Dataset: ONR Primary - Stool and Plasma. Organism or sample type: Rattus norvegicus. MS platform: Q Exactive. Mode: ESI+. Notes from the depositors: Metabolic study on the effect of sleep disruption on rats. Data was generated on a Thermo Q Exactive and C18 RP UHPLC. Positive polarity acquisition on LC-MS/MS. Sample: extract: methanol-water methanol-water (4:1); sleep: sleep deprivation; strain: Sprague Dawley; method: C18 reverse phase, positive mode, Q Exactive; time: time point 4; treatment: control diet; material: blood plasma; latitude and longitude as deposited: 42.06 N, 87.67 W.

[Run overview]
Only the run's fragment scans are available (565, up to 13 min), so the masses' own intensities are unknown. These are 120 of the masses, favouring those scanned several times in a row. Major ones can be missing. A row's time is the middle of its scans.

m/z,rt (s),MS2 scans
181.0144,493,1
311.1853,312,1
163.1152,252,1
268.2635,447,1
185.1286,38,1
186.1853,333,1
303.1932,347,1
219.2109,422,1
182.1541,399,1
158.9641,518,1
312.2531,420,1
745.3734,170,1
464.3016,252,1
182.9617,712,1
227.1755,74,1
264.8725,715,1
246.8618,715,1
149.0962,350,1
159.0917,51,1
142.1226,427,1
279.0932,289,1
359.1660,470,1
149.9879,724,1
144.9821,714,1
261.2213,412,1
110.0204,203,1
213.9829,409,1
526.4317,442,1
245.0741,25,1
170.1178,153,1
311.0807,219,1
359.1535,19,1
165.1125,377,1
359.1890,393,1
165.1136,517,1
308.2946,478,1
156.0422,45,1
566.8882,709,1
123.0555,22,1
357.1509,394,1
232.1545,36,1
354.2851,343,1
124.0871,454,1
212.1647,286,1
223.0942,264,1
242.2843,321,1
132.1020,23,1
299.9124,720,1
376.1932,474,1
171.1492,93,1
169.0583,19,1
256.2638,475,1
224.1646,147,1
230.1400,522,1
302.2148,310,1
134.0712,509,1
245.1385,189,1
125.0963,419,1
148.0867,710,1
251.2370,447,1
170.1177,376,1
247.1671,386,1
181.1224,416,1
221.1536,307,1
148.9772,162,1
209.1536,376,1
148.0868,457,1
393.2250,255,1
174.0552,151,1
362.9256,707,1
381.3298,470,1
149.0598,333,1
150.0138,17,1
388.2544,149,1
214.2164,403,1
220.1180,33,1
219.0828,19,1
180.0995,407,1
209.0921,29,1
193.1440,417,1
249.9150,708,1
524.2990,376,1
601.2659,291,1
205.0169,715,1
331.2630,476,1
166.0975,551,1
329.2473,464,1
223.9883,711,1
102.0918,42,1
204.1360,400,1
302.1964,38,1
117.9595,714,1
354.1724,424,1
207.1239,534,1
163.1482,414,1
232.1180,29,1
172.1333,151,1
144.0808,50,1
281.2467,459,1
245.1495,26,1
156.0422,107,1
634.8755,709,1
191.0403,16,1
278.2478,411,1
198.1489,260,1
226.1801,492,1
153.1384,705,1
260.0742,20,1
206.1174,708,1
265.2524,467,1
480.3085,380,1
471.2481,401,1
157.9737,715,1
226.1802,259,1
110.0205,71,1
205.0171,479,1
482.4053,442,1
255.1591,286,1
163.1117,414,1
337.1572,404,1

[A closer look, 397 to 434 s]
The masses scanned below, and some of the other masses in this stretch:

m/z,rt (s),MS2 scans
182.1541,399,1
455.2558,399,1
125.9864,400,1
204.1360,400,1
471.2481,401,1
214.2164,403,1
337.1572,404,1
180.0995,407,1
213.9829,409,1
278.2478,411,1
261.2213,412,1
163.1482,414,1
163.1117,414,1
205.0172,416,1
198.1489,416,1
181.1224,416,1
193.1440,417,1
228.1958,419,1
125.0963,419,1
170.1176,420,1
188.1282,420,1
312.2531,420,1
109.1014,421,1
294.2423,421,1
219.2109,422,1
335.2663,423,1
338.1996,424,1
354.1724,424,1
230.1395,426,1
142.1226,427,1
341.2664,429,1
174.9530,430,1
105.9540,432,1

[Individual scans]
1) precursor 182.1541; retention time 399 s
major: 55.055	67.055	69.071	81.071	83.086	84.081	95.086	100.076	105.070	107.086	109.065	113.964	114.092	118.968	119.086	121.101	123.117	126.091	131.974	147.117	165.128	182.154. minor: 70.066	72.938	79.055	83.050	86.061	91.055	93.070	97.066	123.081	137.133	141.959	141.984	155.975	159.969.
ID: The ion is C11H20NO+. Estimated probability 0.97.
Peak assignments: m/z 182.154 C11H20NO+ precursor | m/z 165.128 C11H17O+ (loss of NH3) | m/z 147.117 C11H15+ (loss of H2O + NH3) | m/z 137.133 C10H17+ (loss of CH3NO) | m/z 126.091 C7H12NO+ (loss of C4H8) | m/z 123.117 C9H15+ (loss of C2H5NO) | m/z 123.081 C8H11O+ (loss of C3H9N) | m/z 121.101 C9H13+ (loss of C2H7NO) | m/z 119.086 C9H11+ | m/z 114.092 C6H12NO+ (loss of C5H8) | m/z 109.065 C7H9O+ (loss of C4H11N) | m/z 107.086 C8H11+ (loss of C3H9NO) | m/z 105.070 C8H9+ | m/z 100.076 C5H10NO+ (loss of C6H10) | m/z 97.066 C6H9O+ (loss of C5H11N) | m/z 95.086 C7H11+ (loss of C4H9NO) | m/z 93.070 C7H9+ (loss of C4H11NO) | m/z 91.055 C7H7+ | m/z 86.061 C4H8NO+ (loss of C7H12) | m/z 84.081 C5H10N+ (loss of C6H10O) | m/z 83.086 C6H11+ (loss of C5H9NO) | m/z 83.050 C5H7O+ (loss of C6H13N) | m/z 81.071 C6H9+ (loss of C5H11NO) | m/z 79.055 C6H7+ (loss of C5H13NO) | m/z 70.066 C4H8N+ (loss of C7H12O) | m/z 69.071 C5H9+ (loss of C6H11NO) | m/z 67.055 C5H7+ (loss of C6H13NO) | m/z 55.055 C4H7+ (loss of C7H13NO)

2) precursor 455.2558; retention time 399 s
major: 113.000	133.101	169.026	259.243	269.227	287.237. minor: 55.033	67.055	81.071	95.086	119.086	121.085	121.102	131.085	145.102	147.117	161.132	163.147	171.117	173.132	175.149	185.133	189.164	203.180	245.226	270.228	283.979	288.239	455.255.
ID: Formula candidates: C24H40O6P+ 0.58. If right, neutral C24H39O6P, [M+H]+. Under C24H40O6P+: fragments: 287.237 C20H31O+, 269.227 C20H29+, 259.243 C19H31+, 245.226 C18H29+, 203.180 C15H23+, 189.164 C14H21+, 185.133 C14H17+, 175.149 C13H19+, 173.132 C13H17+, 171.117 C13H15+, 169.026 C4H10O5P+, 161.132 C12H17+, 147.117 C11H15+, 145.102 C11H13+, 133.101 C10H13+, 131.085 C10H11+, 119.086 C9H11+, 113.000 CH6O4P+, 95.086 C7H11+, 81.071 C6H9+, 67.055 C5H7+.

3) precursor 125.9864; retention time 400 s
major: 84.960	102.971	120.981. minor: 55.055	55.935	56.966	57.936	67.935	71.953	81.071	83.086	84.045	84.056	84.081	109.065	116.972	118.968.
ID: Reads as calcium adduct ion (CaC3H4NO2+). Estimated probability 0.65.

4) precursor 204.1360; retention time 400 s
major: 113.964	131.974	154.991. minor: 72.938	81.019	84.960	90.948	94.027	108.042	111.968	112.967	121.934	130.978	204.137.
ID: The ion is C11H19NNaO+. This ion alone may not settle the call. Much of the strong signal is not assigned to this ion.

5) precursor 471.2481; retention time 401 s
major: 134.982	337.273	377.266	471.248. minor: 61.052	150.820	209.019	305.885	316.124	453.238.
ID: Ion C22H41NaO7P+, likely [M+Na]+ of C22H41O7P; structure open. Estimated probability 0.91. Class: Glycerophospholipids.
Possible structures for C22H41O7P [M+Na]+ (probability): CCCCCC=CCC=CCCCCCCCC(=O)OCC(O)COP(=O)(O)OC, p=45% | CCCCCC=CCC=CCCCCCCCC(=O)OC(CO)COP(=O)(O)OC (in silico), p=5% | other, p=50%
Peak assignments: m/z 471.248 C22H41NaO7P+ precursor | m/z 453.238 C22H39NaO6P+ (loss of H2O) | m/z 377.266 C21H38NaO4+ (loss of CH3O3P) | m/z 209.019 C4H11NaO6P+ | m/z 134.982 CH5NaO4P+

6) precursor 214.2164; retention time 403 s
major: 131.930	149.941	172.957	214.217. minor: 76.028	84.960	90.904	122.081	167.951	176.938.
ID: Reads as inorganic or metal-containing ion. Estimated probability 0.80.

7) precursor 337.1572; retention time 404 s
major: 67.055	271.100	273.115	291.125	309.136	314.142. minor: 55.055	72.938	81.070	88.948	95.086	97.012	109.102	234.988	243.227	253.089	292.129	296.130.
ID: By mass alone: 109.102 C8H13+, 95.086 C7H11+, 81.070 C6H9+, 67.055 C5H7+.

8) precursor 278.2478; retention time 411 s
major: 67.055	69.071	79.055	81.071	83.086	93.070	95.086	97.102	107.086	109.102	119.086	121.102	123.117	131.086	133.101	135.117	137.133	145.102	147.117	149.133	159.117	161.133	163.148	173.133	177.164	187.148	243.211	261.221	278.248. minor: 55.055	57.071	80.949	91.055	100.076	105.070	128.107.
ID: The ion is C18H32NO+. Estimated probability 0.96.
Peak assignments: m/z 278.248 C18H32NO+ precursor | m/z 261.221 C18H29O+ (loss of NH3) | m/z 243.211 C18H27+ (loss of H2O + NH3) | m/z 177.164 C13H21+ (loss of C5H11NO) | m/z 163.148 C12H19+ (loss of C6H13NO) | m/z 161.133 C12H17+ (loss of C6H15NO) | m/z 149.133 C11H17+ (loss of C7H15NO) | m/z 147.117 C11H15+ (loss of C7H17NO) | m/z 145.102 C11H13+ | m/z 137.133 C10H17+ (loss of C8H15NO) | m/z 135.117 C10H15+ (loss of C8H17NO) | m/z 133.101 C10H13+ (loss of C8H19NO) | m/z 131.086 C10H11+ | m/z 128.107 C7H14NO+ (loss of C11H18) | m/z 123.117 C9H15+ (loss of C9H17NO) | m/z 121.102 C9H13+ (loss of C9H19NO) | m/z 119.086 C9H11+ (loss of C9H21NO) | m/z 109.102 C8H13+ (loss of C10H19NO) | m/z 107.086 C8H11+ (loss of C10H21NO) | m/z 105.070 C8H9+ (loss of C10H23NO) | m/z 100.076 C5H10NO+ (loss of C13H22) | m/z 97.102 C7H13+ (loss of C11H19NO) | m/z 95.086 C7H11+ (loss of C11H21NO) | m/z 93.070 C7H9+ (loss of C11H23NO) | m/z 91.055 C7H7+ (loss of C11H25NO) | m/z 83.086 C6H11+ (loss of C12H21NO) | m/z 81.071 C6H9+ (loss of C12H23NO) | m/z 79.055 C6H7+ (loss of C12H25NO) | m/z 69.071 C5H9+ | m/z 67.055 C5H7+ | m/z 57.071 C4H9+ | m/z 55.055 C4H7+

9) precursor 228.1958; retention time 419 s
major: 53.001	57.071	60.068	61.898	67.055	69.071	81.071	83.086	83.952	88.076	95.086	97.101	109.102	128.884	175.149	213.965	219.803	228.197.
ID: The ion is C13H26NO2+. Estimated probability 0.99.
Peak assignments: m/z 228.197 C13H26NO2+ precursor | m/z 175.149 C13H19+ (loss of 2 H2O + NH3) | m/z 109.102 C8H13+ (loss of C5H13NO2) | m/z 97.101 C7H13+ (loss of C6H13NO2) | m/z 95.086 C7H11+ (loss of C6H15NO2) | m/z 88.076 C4H10NO+ (loss of C9H16O) | m/z 83.086 C6H11+ (loss of C7H15NO2) | m/z 81.071 C6H9+ (loss of C7H17NO2) | m/z 69.071 C5H9+ (loss of C8H17NO2) | m/z 57.071 C4H9+ (loss of C9H17NO2)

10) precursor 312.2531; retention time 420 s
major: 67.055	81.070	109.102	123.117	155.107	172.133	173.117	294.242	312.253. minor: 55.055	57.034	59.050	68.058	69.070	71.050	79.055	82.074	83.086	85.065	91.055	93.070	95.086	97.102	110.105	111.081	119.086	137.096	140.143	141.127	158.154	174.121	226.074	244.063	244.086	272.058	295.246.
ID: The ion is C18H34NO3+. Estimated probability 0.95.
Peak assignments: m/z 312.253 C18H34NO3+ precursor | m/z 294.242 C18H32NO2+ (loss of H2O) | m/z 173.117 C9H17O3+ (loss of C9H17N) | m/z 172.133 C9H18NO2+ (loss of C9H16O) | m/z 158.154 C9H20NO+ (loss of C9H14O2) | m/z 155.107 C9H15O2+ (loss of C9H19NO) | m/z 140.143 C9H18N+ (loss of C9H16O3) | m/z 137.096 C9H13O+ (loss of C9H21NO2) | m/z 123.117 C9H15+ (loss of C9H19NO3) | m/z 119.086 C9H11+ | m/z 111.081 C7H11O+ | m/z 109.102 C8H13+ | m/z 95.086 C7H11+ | m/z 83.086 C6H11+ | m/z 81.070 C6H9+ | m/z 71.050 C4H7O+ | m/z 67.055 C5H7+ | m/z 55.055 C4H7+

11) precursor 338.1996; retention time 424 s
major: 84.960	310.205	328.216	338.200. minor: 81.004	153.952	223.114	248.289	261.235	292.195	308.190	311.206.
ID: Losses from the precursor: CO to 310.205. Formula candidates: C15H32NO5S+ 0.41.

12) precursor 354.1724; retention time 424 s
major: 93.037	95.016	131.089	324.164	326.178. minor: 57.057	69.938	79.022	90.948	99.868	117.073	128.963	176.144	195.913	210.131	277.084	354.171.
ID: Losses from the precursor: CO to 326.178. Formula candidates: C18H28NO4S+ 0.31.

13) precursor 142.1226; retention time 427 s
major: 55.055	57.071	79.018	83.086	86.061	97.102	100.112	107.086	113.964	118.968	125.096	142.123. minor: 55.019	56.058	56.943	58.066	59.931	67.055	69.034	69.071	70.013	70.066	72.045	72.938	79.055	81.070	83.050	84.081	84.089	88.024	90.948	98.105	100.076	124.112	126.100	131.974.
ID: The ion is C8H16NO+. Estimated probability 0.99.
Peak assignments: m/z 142.123 C8H16NO+ precursor | m/z 125.096 C8H13O+ (loss of NH3) | m/z 107.086 C8H11+ (loss of H2O + NH3) | m/z 100.112 C6H14N+ (loss of C2H2O) | m/z 100.076 C5H10NO+ (loss of C3H6) | m/z 97.102 C7H13+ (loss of CH3NO) | m/z 86.061 C4H8NO+ (loss of C4H8) | m/z 83.086 C6H11+ (loss of C2H5NO) | m/z 81.070 C6H9+ (loss of C2H7NO) | m/z 79.055 C6H7+ | m/z 69.071 C5H9+ (loss of C3H7NO) | m/z 69.034 C4H5O+ (loss of C4H11N) | m/z 57.071 C4H9+ (loss of C4H7NO) | m/z 55.055 C4H7+ (loss of C4H9NO) | m/z 55.019 C3H3O+ (loss of C5H13N)

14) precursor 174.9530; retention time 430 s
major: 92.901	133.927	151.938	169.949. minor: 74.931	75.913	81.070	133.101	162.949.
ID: Reads as inorganic or metal-containing ion. Estimated probability 0.80.

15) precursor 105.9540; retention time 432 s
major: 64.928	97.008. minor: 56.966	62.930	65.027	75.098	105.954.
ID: Reads as inorganic or metal-containing ion. Estimated probability 0.80.

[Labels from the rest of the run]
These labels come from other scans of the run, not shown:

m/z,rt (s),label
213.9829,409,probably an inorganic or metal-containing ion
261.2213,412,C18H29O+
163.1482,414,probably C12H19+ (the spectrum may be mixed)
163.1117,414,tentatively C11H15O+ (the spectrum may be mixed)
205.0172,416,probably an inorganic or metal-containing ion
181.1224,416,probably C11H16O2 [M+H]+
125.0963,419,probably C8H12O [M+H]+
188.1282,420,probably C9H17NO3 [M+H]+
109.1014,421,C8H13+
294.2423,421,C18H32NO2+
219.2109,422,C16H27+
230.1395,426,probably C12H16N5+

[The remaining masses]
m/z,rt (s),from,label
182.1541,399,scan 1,C11H20NO+
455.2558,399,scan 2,unlabelled
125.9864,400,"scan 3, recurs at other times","probably a calcium adduct ion (perhaps background, or a peak's tail)"
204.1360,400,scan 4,probably C11H19NNaO+ (the spectrum may be mixed)
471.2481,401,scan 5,probably C22H41O7P [M+Na]+
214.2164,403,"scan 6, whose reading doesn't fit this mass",unlabelled
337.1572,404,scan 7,unlabelled
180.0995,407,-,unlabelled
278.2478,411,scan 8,C18H32NO+
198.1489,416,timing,probably [M+NH4]+ of the molecule that gives 181.1224 (C11H16O2)
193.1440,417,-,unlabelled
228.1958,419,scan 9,C13H26NO2+
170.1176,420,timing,probably [M+H-H2O]+ of the molecule that gives 188.1282 (C9H17NO3)
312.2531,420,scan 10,C18H34NO3+
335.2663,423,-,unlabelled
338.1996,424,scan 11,unlabelled
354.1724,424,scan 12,unlabelled
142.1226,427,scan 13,C8H16NO+
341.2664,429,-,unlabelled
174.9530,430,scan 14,probably an inorganic or metal-containing ion
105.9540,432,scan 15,probably an inorganic or metal-containing ion

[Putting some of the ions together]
- At 416 s, 2 masses probably come from one molecule, C11H16O2: 181.1224 [M+H]+ and 198.1489 [M+NH4]+.
- At 420 s, 2 masses probably come from one molecule, C9H17NO3: 188.1282 [M+H]+ and 170.1176 [M+H-H2O]+.